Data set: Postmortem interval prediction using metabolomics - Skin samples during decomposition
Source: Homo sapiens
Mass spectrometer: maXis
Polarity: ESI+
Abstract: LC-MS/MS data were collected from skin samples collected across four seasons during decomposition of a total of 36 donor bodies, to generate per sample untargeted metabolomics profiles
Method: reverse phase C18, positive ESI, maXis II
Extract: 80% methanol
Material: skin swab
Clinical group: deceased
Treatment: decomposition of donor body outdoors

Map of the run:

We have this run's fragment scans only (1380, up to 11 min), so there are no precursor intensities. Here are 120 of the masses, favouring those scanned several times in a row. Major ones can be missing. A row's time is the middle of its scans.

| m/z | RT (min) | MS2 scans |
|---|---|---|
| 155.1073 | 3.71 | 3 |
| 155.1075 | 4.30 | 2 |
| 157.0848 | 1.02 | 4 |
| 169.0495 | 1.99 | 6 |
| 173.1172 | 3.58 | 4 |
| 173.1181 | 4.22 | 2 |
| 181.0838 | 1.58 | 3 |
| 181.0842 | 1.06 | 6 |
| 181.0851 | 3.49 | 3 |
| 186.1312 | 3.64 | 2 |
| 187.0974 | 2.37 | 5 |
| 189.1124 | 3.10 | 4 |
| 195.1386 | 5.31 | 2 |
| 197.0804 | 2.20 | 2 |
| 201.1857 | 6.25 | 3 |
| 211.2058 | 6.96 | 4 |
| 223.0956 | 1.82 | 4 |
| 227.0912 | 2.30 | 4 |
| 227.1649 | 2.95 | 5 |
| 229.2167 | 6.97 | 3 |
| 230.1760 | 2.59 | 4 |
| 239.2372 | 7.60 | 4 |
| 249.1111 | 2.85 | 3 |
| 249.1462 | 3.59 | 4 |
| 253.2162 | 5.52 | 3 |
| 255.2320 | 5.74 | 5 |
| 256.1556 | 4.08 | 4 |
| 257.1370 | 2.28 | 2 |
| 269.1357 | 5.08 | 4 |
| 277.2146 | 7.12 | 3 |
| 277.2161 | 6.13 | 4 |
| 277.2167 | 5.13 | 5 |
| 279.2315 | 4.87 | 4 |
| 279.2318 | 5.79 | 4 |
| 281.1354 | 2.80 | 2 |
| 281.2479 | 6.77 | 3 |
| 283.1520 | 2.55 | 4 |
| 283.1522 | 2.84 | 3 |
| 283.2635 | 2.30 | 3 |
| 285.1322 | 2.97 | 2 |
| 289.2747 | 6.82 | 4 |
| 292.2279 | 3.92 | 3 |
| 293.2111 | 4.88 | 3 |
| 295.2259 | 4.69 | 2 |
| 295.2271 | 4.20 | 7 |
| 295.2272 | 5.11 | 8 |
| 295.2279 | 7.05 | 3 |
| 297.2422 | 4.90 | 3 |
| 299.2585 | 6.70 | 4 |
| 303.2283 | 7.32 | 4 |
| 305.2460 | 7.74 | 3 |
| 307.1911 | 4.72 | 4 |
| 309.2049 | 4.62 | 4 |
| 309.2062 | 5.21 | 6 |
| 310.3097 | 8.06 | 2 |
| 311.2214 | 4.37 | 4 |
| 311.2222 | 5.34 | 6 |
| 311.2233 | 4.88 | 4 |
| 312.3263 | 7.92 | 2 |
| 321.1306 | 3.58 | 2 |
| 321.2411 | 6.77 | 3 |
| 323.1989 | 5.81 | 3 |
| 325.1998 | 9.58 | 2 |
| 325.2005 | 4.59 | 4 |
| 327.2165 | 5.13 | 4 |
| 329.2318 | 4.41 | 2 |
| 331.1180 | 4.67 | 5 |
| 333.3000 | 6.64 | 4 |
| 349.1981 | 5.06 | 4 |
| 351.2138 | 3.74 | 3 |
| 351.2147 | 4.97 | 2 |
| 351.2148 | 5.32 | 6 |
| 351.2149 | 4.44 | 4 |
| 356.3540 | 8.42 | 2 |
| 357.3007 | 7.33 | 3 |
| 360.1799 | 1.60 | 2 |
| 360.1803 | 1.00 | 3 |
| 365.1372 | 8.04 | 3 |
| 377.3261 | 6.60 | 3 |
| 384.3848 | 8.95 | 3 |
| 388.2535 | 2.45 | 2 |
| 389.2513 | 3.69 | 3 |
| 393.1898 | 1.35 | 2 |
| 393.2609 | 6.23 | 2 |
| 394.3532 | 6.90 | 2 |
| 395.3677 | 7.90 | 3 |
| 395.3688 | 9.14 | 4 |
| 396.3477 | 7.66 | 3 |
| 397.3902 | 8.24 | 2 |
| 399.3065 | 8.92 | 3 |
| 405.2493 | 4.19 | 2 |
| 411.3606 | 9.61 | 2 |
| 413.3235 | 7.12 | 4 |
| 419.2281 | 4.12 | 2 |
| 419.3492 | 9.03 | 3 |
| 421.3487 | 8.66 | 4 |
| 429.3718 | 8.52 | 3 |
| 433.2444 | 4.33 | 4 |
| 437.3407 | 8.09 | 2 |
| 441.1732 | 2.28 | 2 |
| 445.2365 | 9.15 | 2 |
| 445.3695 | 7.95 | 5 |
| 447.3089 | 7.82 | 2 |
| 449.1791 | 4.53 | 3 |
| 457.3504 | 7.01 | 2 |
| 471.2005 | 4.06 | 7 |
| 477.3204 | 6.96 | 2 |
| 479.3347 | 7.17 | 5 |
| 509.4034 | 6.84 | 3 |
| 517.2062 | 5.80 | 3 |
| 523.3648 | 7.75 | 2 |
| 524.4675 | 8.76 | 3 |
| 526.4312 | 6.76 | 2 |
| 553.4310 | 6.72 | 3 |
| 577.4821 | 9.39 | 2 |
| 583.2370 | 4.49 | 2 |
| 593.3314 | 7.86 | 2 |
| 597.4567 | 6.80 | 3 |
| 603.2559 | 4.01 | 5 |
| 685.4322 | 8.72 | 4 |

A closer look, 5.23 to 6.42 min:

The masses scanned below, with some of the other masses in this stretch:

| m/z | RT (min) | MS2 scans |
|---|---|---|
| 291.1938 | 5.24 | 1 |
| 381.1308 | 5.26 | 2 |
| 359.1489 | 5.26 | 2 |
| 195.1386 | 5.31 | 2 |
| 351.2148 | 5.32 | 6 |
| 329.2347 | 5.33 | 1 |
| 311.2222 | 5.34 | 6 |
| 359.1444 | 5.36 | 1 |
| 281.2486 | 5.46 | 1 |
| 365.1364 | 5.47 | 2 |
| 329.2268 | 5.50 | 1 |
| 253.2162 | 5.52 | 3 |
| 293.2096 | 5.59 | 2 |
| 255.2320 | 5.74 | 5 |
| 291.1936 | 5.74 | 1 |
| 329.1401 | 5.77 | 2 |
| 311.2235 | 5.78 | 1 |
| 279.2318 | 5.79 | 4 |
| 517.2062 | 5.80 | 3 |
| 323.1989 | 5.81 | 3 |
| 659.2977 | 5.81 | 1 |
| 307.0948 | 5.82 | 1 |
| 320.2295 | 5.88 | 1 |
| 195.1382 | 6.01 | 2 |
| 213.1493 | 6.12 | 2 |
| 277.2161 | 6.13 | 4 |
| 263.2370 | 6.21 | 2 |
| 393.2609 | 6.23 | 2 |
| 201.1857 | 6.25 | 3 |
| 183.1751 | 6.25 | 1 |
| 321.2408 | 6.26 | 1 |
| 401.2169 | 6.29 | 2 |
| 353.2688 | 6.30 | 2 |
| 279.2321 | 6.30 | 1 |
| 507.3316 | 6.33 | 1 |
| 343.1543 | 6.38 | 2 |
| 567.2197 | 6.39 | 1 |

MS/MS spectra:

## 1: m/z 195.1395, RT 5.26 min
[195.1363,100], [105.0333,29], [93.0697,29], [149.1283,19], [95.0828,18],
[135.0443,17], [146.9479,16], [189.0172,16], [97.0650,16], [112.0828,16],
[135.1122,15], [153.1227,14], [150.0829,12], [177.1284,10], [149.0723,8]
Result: Composition C12H19O2+; not identified further. This scan alone may not settle the call.

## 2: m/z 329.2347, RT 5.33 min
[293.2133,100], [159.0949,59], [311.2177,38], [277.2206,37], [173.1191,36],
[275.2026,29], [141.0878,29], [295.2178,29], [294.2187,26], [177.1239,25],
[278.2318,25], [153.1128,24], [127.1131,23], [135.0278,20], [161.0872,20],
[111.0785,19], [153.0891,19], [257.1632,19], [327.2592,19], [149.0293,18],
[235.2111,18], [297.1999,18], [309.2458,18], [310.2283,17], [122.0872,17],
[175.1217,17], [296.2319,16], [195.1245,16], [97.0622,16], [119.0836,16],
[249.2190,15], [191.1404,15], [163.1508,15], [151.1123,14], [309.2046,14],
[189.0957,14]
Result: Ion formula probably C18H33O5+. This scan alone may not settle the call. Much of the strong signal is not assigned to this ion.

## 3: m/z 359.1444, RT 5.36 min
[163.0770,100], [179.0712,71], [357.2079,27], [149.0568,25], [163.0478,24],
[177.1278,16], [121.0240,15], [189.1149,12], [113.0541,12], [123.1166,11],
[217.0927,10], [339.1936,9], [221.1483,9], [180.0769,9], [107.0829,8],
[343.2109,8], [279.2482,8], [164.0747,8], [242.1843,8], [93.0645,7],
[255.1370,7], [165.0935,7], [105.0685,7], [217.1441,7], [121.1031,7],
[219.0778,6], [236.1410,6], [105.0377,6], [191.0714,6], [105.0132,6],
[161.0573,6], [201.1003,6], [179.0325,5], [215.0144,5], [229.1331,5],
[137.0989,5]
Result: Likely formula C20H22O6 ([M+H]+, ion C20H23O6+). This scan alone may not settle the call. Confidence 0.77.
Fragment ions: 105.0685 C8H9+; 123.1166 C9H15+; 163.0770 C10H11O2+; 177.1278 C12H17O+; 179.0325 C9H7O4+; 179.0712 C10H11O3+; 191.0714 C11H11O3+; 255.1370 C17H19O2+

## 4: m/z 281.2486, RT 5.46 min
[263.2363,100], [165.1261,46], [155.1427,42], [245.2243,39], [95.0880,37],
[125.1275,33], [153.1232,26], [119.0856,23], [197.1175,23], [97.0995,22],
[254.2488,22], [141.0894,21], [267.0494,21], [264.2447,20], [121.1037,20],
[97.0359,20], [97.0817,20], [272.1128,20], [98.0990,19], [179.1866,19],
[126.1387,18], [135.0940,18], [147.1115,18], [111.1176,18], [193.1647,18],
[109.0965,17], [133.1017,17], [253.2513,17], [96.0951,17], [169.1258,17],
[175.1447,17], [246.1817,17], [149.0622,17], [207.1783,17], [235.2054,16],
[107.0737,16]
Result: Ion formula probably C18H33O2+.

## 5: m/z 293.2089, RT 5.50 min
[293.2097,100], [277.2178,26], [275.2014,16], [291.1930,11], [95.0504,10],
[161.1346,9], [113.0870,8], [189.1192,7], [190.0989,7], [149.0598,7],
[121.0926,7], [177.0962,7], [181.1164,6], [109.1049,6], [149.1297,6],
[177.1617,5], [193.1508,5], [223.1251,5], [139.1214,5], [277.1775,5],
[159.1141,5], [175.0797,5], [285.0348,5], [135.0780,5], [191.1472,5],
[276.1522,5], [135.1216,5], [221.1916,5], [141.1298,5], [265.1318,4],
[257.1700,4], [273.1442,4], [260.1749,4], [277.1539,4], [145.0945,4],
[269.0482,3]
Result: Composition C18H29O3+; not identified further. This scan alone may not settle the call.

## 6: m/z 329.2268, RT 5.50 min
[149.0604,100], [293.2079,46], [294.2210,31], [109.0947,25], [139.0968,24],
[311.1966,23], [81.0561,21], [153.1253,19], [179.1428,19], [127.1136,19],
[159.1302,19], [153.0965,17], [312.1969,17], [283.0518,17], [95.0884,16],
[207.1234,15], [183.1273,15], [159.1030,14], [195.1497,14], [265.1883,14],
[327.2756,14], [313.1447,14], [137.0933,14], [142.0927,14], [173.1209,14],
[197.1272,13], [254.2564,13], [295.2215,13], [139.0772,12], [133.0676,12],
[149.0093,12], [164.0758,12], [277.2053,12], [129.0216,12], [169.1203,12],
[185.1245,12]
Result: Neutral losses: 2 H2O to 293.2079. Fragments with one fitting formula: 127.1136 C8H15O+. No formula scored well. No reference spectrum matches.

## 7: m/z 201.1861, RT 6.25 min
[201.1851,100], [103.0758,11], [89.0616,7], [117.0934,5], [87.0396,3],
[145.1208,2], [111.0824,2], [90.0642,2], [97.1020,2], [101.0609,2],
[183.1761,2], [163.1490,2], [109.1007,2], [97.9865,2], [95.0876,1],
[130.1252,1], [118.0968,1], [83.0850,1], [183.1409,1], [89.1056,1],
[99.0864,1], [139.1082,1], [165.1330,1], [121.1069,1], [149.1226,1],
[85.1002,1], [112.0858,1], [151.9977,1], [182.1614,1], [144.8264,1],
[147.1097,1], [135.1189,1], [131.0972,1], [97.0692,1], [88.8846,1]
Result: Ion formula probably C12H25O2+.

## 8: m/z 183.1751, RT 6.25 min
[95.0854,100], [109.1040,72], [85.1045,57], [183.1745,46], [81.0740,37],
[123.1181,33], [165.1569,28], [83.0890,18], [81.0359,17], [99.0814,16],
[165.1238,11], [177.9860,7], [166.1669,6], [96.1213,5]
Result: Composition C12H23O+; not identified further. This scan alone may not settle the call.

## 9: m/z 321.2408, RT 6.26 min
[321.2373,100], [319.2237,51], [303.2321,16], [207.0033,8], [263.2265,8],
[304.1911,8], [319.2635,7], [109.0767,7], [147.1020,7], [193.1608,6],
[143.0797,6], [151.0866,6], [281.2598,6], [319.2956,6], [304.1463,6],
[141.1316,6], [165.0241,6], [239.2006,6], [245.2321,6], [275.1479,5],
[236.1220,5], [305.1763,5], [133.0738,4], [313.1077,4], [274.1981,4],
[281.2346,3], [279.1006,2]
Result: Neutral losses: H2O to 303.2321. Formula candidates: C20H33O3+, score 0.80. If C20H33O3+: fragments: 303.2321 C20H31O2+, 239.2006 C15H27O2+, 193.1608 C13H21O+, 147.1020 C7H15O3+. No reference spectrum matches.

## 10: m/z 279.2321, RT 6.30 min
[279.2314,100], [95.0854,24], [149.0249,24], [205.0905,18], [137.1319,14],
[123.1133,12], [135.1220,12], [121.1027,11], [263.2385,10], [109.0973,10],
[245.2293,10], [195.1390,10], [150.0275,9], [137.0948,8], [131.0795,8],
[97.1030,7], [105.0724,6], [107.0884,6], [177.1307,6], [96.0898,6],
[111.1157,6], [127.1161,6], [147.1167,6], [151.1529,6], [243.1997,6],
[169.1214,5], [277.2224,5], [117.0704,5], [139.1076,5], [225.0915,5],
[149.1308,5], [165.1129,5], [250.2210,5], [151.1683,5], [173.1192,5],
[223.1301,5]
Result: Ion formula probably C18H31O2+.

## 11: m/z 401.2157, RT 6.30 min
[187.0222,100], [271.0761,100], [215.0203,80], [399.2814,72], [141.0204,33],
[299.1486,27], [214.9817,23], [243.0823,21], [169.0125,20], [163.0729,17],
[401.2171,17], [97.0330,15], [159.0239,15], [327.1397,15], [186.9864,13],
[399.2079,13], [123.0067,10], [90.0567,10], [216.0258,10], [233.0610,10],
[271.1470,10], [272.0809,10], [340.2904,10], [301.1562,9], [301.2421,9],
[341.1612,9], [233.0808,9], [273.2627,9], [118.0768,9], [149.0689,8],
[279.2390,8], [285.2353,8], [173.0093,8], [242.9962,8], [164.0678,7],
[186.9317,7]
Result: Ion formula probably C20H33O8+. This scan alone may not settle the call.

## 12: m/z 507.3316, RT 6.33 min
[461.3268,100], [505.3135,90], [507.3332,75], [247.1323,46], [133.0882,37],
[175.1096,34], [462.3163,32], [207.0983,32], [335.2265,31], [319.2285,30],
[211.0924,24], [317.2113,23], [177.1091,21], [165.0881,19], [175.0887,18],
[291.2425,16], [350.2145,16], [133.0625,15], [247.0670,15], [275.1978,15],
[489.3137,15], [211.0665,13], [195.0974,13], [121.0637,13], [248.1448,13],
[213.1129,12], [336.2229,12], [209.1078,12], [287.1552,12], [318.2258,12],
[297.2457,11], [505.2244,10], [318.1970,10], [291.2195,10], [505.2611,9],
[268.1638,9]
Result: Neutral losses: CH2O2 to 461.3268. No formula scored well. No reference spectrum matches.

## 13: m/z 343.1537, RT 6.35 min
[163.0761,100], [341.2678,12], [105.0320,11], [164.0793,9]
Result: Tentatively Di(propylene glycol) dibenzoate, CC(COCC(C)OC(=O)c1ccccc1)OC(=O)c1ccccc1 (C20H22O5, [M+H]+). Confidence 0.61. Class: Benzene and substituted derivatives.
Ranked candidates for C20H22O5 [M+H]+: 61% Di(propylene glycol) dibenzoate, CC(COCC(C)OC(=O)c1ccccc1)OC(=O)c1ccccc1; 11% 2-(2-benzoyloxypropoxy)propyl benzoate, CC(COC(=O)c1ccccc1)OCC(C)OC(=O)c1ccccc1; 10% 3-(3-benzoyloxypropoxy)propyl benzoate, O=C(OCCCOCCCOC(=O)c1ccccc1)c1ccccc1; 9% 2-(1-benzoyloxypropan-2-yloxy)propyl benzoate, CC(COC(=O)c1ccccc1)OC(C)COC(=O)c1ccccc1; 9% none of these
Fragment ions: 105.0320 C7H5O+; 163.0761 C10H11O2+

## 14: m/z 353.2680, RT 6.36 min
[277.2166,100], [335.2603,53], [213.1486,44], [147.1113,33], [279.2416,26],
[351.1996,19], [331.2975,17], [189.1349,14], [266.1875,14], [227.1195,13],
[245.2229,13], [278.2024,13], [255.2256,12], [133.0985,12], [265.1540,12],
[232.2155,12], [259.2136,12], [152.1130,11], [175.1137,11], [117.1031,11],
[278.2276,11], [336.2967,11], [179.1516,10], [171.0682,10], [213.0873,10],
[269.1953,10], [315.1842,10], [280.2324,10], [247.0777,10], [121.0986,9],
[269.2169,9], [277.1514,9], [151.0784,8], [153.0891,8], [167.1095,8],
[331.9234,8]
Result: Neutral losses: H2O to 335.2603. Fragments with one fitting formula: 147.1113 C6H15N2O2+, 117.1031 C5H13N2O+. No formula scored well. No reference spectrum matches.

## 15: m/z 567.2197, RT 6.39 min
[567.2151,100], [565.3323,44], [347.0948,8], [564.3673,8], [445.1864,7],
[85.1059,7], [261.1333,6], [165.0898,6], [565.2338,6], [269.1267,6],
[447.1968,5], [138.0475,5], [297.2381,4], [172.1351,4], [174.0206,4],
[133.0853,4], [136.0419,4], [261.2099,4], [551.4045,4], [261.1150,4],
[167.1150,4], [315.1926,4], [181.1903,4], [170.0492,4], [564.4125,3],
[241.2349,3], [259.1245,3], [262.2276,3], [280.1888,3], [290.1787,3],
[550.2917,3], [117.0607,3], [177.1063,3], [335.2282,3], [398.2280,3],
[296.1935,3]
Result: Ion formula probably C29H36NaO10+. This scan alone may not settle the call.

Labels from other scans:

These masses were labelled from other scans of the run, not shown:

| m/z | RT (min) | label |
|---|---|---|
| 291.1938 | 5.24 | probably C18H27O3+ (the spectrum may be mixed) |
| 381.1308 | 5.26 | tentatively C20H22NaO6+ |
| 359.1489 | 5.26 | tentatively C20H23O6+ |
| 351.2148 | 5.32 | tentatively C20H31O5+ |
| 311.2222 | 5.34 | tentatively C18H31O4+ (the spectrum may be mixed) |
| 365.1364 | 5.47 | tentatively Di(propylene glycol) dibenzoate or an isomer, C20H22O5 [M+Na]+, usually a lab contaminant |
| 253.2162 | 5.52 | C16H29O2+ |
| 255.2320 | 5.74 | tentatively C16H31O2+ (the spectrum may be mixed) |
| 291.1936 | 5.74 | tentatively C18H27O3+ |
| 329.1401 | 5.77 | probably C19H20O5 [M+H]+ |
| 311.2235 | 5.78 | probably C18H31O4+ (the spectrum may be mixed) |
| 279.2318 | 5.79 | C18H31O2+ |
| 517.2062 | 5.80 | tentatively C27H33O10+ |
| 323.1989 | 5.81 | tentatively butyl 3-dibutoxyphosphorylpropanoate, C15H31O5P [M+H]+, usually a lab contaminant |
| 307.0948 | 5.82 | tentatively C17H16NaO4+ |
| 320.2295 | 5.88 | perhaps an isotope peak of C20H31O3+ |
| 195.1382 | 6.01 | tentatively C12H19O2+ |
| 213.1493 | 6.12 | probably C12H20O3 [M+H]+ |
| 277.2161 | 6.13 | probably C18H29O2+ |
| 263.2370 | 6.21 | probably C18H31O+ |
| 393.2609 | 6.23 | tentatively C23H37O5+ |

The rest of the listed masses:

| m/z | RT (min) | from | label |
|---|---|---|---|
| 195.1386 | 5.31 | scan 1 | probably C12H19O2+ |
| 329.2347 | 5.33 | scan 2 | tentatively C18H33O5+ (the spectrum may be mixed) |
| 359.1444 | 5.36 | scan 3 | probably C20H22O6 [M+H]+ |
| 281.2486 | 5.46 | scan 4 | tentatively C18H33O2+ |
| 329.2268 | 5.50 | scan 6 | unassigned |
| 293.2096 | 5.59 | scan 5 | probably C18H29O3+ |
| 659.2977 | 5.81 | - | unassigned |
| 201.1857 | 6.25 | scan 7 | tentatively C12H25O2+ |
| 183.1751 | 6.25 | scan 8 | probably C12H23O+ |
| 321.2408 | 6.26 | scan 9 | unassigned |
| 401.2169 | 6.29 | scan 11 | tentatively C20H33O8+ |
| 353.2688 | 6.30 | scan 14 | unassigned |
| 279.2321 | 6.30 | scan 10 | tentatively C18H31O2+ |
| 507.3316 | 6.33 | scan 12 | unassigned |
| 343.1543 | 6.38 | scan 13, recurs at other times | tentatively Di(propylene glycol) dibenzoate, C20H22O5 [M+H]+, usually a lab contaminant (perhaps background, or a peak's tail) |
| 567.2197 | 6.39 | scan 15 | tentatively C29H36NaO10+ |